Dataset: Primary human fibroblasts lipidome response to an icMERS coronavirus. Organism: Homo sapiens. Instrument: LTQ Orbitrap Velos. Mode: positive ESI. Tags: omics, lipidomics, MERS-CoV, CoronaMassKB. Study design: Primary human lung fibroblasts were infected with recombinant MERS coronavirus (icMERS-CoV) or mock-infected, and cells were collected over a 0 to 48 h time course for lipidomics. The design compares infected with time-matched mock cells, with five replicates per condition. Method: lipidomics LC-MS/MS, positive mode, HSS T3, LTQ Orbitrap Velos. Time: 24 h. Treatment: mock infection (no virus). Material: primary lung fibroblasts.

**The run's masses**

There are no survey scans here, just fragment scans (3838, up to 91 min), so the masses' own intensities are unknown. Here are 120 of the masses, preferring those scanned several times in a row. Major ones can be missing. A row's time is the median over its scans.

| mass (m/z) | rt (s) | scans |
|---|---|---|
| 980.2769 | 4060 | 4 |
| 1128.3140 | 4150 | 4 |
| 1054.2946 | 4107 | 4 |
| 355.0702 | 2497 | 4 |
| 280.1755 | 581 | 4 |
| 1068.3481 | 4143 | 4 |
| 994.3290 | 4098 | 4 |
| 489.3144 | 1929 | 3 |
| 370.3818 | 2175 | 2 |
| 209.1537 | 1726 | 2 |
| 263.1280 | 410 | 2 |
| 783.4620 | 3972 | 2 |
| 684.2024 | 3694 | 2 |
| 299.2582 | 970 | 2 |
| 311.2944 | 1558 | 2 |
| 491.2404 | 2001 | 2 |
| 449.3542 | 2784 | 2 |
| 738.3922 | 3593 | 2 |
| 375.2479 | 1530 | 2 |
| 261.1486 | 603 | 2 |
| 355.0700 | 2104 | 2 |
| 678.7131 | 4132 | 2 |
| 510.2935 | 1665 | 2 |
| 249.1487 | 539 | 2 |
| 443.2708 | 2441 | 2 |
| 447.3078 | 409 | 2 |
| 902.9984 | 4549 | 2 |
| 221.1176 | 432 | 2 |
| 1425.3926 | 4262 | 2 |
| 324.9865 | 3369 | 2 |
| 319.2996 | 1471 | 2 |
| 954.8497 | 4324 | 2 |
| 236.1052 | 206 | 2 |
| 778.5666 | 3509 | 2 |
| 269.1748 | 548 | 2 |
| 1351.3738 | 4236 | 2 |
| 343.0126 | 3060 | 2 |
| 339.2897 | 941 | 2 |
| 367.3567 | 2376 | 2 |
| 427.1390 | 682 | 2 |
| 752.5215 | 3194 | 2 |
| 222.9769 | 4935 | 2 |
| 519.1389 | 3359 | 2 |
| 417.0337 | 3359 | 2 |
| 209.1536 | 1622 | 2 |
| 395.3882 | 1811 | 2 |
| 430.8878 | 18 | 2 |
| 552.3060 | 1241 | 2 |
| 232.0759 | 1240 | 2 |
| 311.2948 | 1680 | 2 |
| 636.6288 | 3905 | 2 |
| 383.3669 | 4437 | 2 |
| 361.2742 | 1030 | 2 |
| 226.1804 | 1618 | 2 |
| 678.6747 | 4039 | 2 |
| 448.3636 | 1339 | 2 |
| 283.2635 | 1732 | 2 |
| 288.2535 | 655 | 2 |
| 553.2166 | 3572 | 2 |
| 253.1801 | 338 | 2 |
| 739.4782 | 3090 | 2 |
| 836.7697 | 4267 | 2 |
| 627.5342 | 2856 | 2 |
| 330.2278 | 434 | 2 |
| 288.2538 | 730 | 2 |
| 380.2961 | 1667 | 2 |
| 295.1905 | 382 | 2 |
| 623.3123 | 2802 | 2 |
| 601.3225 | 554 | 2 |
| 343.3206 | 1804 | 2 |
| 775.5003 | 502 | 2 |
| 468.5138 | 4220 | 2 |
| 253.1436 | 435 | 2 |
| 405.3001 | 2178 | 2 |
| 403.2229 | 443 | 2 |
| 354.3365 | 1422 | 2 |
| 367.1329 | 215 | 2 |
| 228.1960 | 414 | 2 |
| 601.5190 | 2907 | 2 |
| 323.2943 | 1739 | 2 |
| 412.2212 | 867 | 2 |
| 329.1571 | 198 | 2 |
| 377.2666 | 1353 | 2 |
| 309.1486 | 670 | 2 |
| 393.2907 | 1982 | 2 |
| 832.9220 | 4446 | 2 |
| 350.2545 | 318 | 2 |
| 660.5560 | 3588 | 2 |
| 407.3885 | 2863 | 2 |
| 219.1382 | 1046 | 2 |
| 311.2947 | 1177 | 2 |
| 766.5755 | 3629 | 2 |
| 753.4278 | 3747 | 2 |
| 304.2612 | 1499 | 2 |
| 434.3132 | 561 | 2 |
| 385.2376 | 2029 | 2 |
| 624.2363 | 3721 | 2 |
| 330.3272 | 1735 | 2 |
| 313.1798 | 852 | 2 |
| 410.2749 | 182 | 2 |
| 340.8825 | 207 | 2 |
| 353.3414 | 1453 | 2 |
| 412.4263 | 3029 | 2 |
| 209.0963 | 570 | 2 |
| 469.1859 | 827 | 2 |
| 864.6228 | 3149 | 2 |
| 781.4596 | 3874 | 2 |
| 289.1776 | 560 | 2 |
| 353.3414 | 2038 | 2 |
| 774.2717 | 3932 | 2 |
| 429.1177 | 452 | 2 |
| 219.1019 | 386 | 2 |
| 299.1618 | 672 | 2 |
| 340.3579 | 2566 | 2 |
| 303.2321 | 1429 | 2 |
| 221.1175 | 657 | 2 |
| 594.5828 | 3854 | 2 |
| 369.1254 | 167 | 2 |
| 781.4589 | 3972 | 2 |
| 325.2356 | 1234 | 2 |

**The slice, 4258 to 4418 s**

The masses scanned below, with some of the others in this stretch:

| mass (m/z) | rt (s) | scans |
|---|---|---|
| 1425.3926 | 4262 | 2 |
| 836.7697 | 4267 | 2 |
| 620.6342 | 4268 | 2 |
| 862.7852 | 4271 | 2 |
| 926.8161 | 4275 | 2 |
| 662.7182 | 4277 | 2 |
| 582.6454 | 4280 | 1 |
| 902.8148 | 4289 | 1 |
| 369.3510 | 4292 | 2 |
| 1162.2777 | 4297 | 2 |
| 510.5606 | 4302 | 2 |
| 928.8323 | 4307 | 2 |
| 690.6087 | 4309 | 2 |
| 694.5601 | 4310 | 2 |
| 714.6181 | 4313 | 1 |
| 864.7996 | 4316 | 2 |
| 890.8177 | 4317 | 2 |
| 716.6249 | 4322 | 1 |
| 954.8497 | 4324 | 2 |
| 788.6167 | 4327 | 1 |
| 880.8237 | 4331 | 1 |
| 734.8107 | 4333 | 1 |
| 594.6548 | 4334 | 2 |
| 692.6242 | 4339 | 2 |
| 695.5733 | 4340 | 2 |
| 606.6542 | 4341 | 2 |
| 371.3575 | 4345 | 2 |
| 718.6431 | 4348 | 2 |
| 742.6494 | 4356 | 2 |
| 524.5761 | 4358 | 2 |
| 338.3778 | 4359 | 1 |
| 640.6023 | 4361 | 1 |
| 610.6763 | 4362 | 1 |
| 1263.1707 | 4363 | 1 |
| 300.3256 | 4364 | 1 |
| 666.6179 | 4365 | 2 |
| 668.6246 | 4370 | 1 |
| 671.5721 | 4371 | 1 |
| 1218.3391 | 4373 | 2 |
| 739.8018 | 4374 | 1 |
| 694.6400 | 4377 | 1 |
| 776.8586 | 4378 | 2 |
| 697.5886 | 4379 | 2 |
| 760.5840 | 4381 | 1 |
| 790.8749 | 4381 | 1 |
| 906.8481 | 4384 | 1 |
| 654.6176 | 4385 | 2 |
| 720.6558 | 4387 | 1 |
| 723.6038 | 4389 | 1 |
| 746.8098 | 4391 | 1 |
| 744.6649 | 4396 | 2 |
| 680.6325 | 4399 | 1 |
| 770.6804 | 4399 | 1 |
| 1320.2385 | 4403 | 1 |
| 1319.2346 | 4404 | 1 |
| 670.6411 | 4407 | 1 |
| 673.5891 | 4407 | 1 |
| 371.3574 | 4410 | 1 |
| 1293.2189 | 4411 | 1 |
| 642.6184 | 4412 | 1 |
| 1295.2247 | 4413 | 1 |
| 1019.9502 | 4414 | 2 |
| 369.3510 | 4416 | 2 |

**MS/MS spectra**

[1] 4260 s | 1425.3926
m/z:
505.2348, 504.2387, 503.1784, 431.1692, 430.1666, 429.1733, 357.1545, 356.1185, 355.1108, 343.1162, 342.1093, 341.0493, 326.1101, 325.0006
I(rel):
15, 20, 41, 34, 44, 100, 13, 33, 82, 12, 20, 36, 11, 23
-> Reads as siloxane background ion. A better scan would help confirm this.

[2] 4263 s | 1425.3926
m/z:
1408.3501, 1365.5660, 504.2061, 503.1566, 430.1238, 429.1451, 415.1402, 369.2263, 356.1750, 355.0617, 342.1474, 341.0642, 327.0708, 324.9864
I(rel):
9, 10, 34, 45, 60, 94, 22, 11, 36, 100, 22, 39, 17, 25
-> Reads as siloxane background ion. A better scan would help confirm this.

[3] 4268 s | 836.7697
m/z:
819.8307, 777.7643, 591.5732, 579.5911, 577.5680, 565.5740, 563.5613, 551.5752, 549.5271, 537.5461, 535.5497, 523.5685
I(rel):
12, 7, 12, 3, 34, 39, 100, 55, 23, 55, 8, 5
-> Composition C52H102NO6+; not identified further. Class: Glycerolipids. A better scan would help confirm this.
Peak assignments:
m/z 591.5732 C39H75O3+
m/z 551.5752 C37H75O2+

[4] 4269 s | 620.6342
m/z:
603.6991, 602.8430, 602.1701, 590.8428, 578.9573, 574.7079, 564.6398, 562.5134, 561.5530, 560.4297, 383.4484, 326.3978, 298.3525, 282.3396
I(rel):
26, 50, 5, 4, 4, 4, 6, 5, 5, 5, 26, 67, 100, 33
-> Composition C41H82NO2+; not identified further. A better scan would help confirm this.

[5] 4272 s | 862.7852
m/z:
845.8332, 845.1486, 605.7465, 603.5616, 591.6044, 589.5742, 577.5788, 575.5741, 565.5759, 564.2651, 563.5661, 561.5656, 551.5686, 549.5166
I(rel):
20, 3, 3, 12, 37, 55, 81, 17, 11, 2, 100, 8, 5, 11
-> Best ion formula, uncertain: C54H104NO6+.
Peak assignments:
m/z 603.5616 C39H73NO3+•
m/z 591.6044 C40H79O2+
m/z 575.5741 C39H75O2+

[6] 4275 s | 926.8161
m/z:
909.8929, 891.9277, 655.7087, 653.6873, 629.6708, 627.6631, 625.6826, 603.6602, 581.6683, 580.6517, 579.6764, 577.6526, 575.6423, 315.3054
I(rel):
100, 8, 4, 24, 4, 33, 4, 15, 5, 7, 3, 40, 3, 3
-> Best ion formula, uncertain: C59H108NO6+.

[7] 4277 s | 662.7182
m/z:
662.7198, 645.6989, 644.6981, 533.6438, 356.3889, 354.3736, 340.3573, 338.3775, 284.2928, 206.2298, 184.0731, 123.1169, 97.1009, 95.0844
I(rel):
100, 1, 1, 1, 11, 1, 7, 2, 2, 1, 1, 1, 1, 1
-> Candidate ion formulas, none certain: C45H92NO+, score 0.43. Low-mass fragments fit 123.1169 C9H15+, 97.1009 C7H13+.

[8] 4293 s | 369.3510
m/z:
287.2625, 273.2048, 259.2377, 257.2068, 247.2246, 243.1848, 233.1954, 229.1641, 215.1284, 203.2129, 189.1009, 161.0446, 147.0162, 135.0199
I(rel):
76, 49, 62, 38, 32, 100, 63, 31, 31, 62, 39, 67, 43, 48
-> Composition C27H45+; not identified further. A better scan would help confirm this. Much of the strong signal is not assigned to this ion.

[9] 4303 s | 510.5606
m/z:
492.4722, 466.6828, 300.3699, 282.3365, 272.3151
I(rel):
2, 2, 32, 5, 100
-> Composition C34H72NO+; not identified further. A better scan would help confirm this. Much of the strong signal is not assigned to this ion.

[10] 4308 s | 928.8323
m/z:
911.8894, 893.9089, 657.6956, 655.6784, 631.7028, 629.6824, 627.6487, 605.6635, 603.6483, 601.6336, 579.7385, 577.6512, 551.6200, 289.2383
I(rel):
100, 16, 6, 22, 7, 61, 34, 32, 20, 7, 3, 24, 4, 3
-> Best ion formula, uncertain: C59H110NO6+.

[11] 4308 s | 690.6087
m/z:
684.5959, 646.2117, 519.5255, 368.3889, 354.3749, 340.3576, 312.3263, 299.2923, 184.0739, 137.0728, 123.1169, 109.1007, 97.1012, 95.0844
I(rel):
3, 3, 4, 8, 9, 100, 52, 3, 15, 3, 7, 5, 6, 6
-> Low-mass fragments fit 123.1169 C9H15+, 97.1012 C7H13+.

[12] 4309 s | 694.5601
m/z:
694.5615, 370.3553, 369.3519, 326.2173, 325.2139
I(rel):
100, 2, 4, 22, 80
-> A weak lead: CE 20:5, C47H74O2, [M+Na]+. What was isolated is the M+1 isotope of that ion.

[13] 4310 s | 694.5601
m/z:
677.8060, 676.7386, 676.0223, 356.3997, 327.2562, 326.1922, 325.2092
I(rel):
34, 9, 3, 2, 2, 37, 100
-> Best ion formula, uncertain: C47H74NaO2+. What was isolated is the M+1 isotope of that ion.

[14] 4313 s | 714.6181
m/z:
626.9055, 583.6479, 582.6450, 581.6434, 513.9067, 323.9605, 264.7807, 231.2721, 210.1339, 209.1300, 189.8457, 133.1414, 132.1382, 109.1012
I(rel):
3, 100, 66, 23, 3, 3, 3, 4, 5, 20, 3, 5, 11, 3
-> Best ion formula, uncertain: C49H80NO2+. Much of the strong signal is not assigned to this ion.

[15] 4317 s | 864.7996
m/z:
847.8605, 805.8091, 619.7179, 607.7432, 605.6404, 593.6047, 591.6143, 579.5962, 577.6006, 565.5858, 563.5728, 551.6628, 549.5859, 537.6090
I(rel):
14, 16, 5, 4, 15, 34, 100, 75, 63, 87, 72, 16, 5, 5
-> Best ion formula, uncertain: C54H106NO6+. A better scan would help confirm this.

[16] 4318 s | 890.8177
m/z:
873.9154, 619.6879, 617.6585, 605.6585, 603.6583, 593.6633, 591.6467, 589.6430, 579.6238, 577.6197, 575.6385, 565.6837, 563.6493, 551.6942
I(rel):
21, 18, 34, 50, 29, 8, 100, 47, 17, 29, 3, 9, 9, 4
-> Best ion formula, uncertain: C56H108NO6+.
Peak assignments:
m/z 617.6585 C43H85O+
m/z 605.6585 C42H85O+
m/z 591.6467 C41H83O+
m/z 563.6493 C40H83+

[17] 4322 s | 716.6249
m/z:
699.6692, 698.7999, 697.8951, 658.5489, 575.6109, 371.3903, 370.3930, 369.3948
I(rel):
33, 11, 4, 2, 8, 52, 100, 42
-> Best ion formula, uncertain: C49H80NO2+. What was isolated is the M+2 isotope of that ion.

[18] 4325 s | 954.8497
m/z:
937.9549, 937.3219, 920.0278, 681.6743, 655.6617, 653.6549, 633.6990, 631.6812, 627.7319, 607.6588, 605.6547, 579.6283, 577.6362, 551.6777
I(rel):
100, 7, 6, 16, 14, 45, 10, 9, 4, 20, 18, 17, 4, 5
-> Best ion formula, uncertain: C61H112NO6+.

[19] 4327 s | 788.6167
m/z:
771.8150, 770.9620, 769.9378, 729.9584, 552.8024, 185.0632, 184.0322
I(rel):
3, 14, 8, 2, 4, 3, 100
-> Best ion formula, uncertain: C44H87NO8P+.

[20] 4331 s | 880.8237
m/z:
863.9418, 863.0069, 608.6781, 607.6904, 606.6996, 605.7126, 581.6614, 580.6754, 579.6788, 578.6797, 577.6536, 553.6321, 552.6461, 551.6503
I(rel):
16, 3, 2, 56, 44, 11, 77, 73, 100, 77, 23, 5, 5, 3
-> Best ion formula, uncertain: C55H108NO6+. What was isolated is the M+2 isotope of that ion.

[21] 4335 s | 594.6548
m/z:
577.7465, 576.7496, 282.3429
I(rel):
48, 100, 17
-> Best ion formula, uncertain: C40H84NO+.

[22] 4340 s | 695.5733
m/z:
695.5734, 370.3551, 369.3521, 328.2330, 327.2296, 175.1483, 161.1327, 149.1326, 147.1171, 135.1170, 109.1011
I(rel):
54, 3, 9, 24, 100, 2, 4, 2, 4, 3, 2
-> Likely the lipid CE 20:4 (C47H76O2, [M+Na]+).
Peak assignments:
m/z 695.5734 C47H76NaO2+ precursor
m/z 369.3521 C27H45+
m/z 327.2296 C20H32NaO2+
m/z 161.1327 C12H17+
m/z 147.1171 C11H15+

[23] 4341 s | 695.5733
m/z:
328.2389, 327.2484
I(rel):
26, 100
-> Composition C47H76NaO2+; not identified further. A better scan would help confirm this. Much of the strong signal is not assigned to this ion.

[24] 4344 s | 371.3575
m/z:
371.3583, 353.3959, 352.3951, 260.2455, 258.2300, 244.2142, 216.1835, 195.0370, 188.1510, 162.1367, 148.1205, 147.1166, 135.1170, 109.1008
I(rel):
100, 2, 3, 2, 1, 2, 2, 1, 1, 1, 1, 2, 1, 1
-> Low-mass fragments fit 147.1166 C11H15+, 135.1170 C10H15+, 109.1008 C8H13+.

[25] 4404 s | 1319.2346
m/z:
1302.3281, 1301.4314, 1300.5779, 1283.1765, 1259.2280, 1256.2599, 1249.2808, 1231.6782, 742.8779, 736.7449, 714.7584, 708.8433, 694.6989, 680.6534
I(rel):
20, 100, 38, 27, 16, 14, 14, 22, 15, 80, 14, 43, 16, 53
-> Composition C90H160NO4+; not identified further. Another ion of the same compound would help confirm this. Much of the strong signal is not assigned to this ion.

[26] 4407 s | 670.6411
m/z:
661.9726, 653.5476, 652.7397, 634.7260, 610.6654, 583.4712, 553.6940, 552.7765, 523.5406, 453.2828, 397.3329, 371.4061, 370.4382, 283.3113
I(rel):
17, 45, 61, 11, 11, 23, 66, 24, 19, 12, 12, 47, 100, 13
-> Reads as inorganic or metal-containing ion.

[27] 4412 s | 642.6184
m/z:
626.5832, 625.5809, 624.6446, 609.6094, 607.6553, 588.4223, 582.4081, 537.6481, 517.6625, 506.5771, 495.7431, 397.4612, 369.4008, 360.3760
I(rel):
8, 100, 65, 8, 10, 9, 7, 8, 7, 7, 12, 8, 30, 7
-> Best ion formula, uncertain: C43H80NO2+.

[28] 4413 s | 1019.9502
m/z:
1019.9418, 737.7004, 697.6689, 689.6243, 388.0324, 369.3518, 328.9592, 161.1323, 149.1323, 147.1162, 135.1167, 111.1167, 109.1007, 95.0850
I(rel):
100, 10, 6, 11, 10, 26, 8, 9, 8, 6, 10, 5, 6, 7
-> Low-mass fragments fit 161.1323 C12H17+, 149.1323 C11H17+, 147.1162 C11H15+, 135.1167 C10H15+, 111.1167 C8H15+, 109.1007 C8H13+, 95.0850 C7H11+.

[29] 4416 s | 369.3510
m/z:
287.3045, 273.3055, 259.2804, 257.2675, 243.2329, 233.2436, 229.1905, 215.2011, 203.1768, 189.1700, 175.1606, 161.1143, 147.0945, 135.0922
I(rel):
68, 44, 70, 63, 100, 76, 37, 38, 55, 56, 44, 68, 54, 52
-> Composition C27H45+; not identified further. A better scan would help confirm this. Much of the strong signal is not assigned to this ion.

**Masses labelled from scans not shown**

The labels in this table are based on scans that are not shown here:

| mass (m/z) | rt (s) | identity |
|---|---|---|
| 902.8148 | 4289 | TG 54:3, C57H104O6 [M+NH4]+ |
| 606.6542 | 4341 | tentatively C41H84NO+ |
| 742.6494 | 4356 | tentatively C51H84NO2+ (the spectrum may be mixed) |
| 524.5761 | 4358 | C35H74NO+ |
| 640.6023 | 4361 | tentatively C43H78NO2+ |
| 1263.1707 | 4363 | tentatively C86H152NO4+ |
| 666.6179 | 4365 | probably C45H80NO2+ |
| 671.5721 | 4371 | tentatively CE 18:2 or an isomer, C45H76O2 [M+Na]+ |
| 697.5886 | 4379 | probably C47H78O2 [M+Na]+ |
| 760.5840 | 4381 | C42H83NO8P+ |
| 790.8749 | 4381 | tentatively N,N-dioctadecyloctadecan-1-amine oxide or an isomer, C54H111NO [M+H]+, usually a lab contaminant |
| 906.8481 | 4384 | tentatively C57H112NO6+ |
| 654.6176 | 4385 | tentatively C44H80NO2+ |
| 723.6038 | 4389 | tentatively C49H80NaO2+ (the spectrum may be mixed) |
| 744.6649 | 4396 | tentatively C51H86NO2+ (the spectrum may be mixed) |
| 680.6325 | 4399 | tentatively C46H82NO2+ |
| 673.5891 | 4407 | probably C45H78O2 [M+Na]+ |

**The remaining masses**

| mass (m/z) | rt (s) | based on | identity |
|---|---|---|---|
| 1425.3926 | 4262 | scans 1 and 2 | probably a siloxane background ion |
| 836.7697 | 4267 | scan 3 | probably C52H102NO6+ |
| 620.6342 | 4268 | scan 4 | probably C41H82NO2+ |
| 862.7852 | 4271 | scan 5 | tentatively C54H104NO6+ |
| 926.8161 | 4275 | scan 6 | tentatively C59H108NO6+ |
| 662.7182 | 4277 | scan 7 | unknown |
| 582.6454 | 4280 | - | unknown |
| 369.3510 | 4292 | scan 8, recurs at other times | probably C27H45+ (the spectrum may be mixed) (perhaps background, or a peak's tail) |
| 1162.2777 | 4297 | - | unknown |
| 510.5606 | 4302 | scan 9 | probably C34H72NO+ (the spectrum may be mixed) |
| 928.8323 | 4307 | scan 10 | tentatively C59H110NO6+ |
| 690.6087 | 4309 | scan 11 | unknown |
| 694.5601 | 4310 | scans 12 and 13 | perhaps an isotope peak of C47H74NaO2+ |
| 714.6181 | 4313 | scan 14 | tentatively C49H80NO2+ (the spectrum may be mixed) |
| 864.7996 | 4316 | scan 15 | tentatively C54H106NO6+ |
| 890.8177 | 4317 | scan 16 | tentatively C56H108NO6+ |
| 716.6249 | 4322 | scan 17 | perhaps an isotope peak of C49H80NO2+ |
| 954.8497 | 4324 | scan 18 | tentatively C61H112NO6+ |
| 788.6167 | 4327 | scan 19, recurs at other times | tentatively C44H87NO8P+ (perhaps background, or a peak's tail) |
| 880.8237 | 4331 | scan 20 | perhaps an isotope peak of C55H108NO6+ |
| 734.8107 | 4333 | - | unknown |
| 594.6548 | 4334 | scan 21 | tentatively C40H84NO+ |
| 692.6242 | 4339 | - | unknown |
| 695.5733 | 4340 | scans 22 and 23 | likely CE 20:4, C47H76O2 [M+Na]+ |
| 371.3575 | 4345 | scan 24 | unknown |
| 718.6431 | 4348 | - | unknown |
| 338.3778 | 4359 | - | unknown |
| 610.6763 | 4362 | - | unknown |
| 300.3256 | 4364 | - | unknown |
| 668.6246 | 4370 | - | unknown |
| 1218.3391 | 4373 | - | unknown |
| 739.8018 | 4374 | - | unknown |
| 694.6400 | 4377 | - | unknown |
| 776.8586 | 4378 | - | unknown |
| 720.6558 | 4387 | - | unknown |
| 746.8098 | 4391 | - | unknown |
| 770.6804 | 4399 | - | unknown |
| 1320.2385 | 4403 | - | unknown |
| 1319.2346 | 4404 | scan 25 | probably C90H160NO4+ (the spectrum may be mixed) |
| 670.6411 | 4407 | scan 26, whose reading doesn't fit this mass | unknown |
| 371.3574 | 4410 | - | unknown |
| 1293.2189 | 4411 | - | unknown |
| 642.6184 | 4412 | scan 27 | tentatively C43H80NO2+ |
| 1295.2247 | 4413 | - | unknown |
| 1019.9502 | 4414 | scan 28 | unknown |
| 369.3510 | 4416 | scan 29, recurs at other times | probably C27H45+ (the spectrum may be mixed) (perhaps background, or a peak's tail) |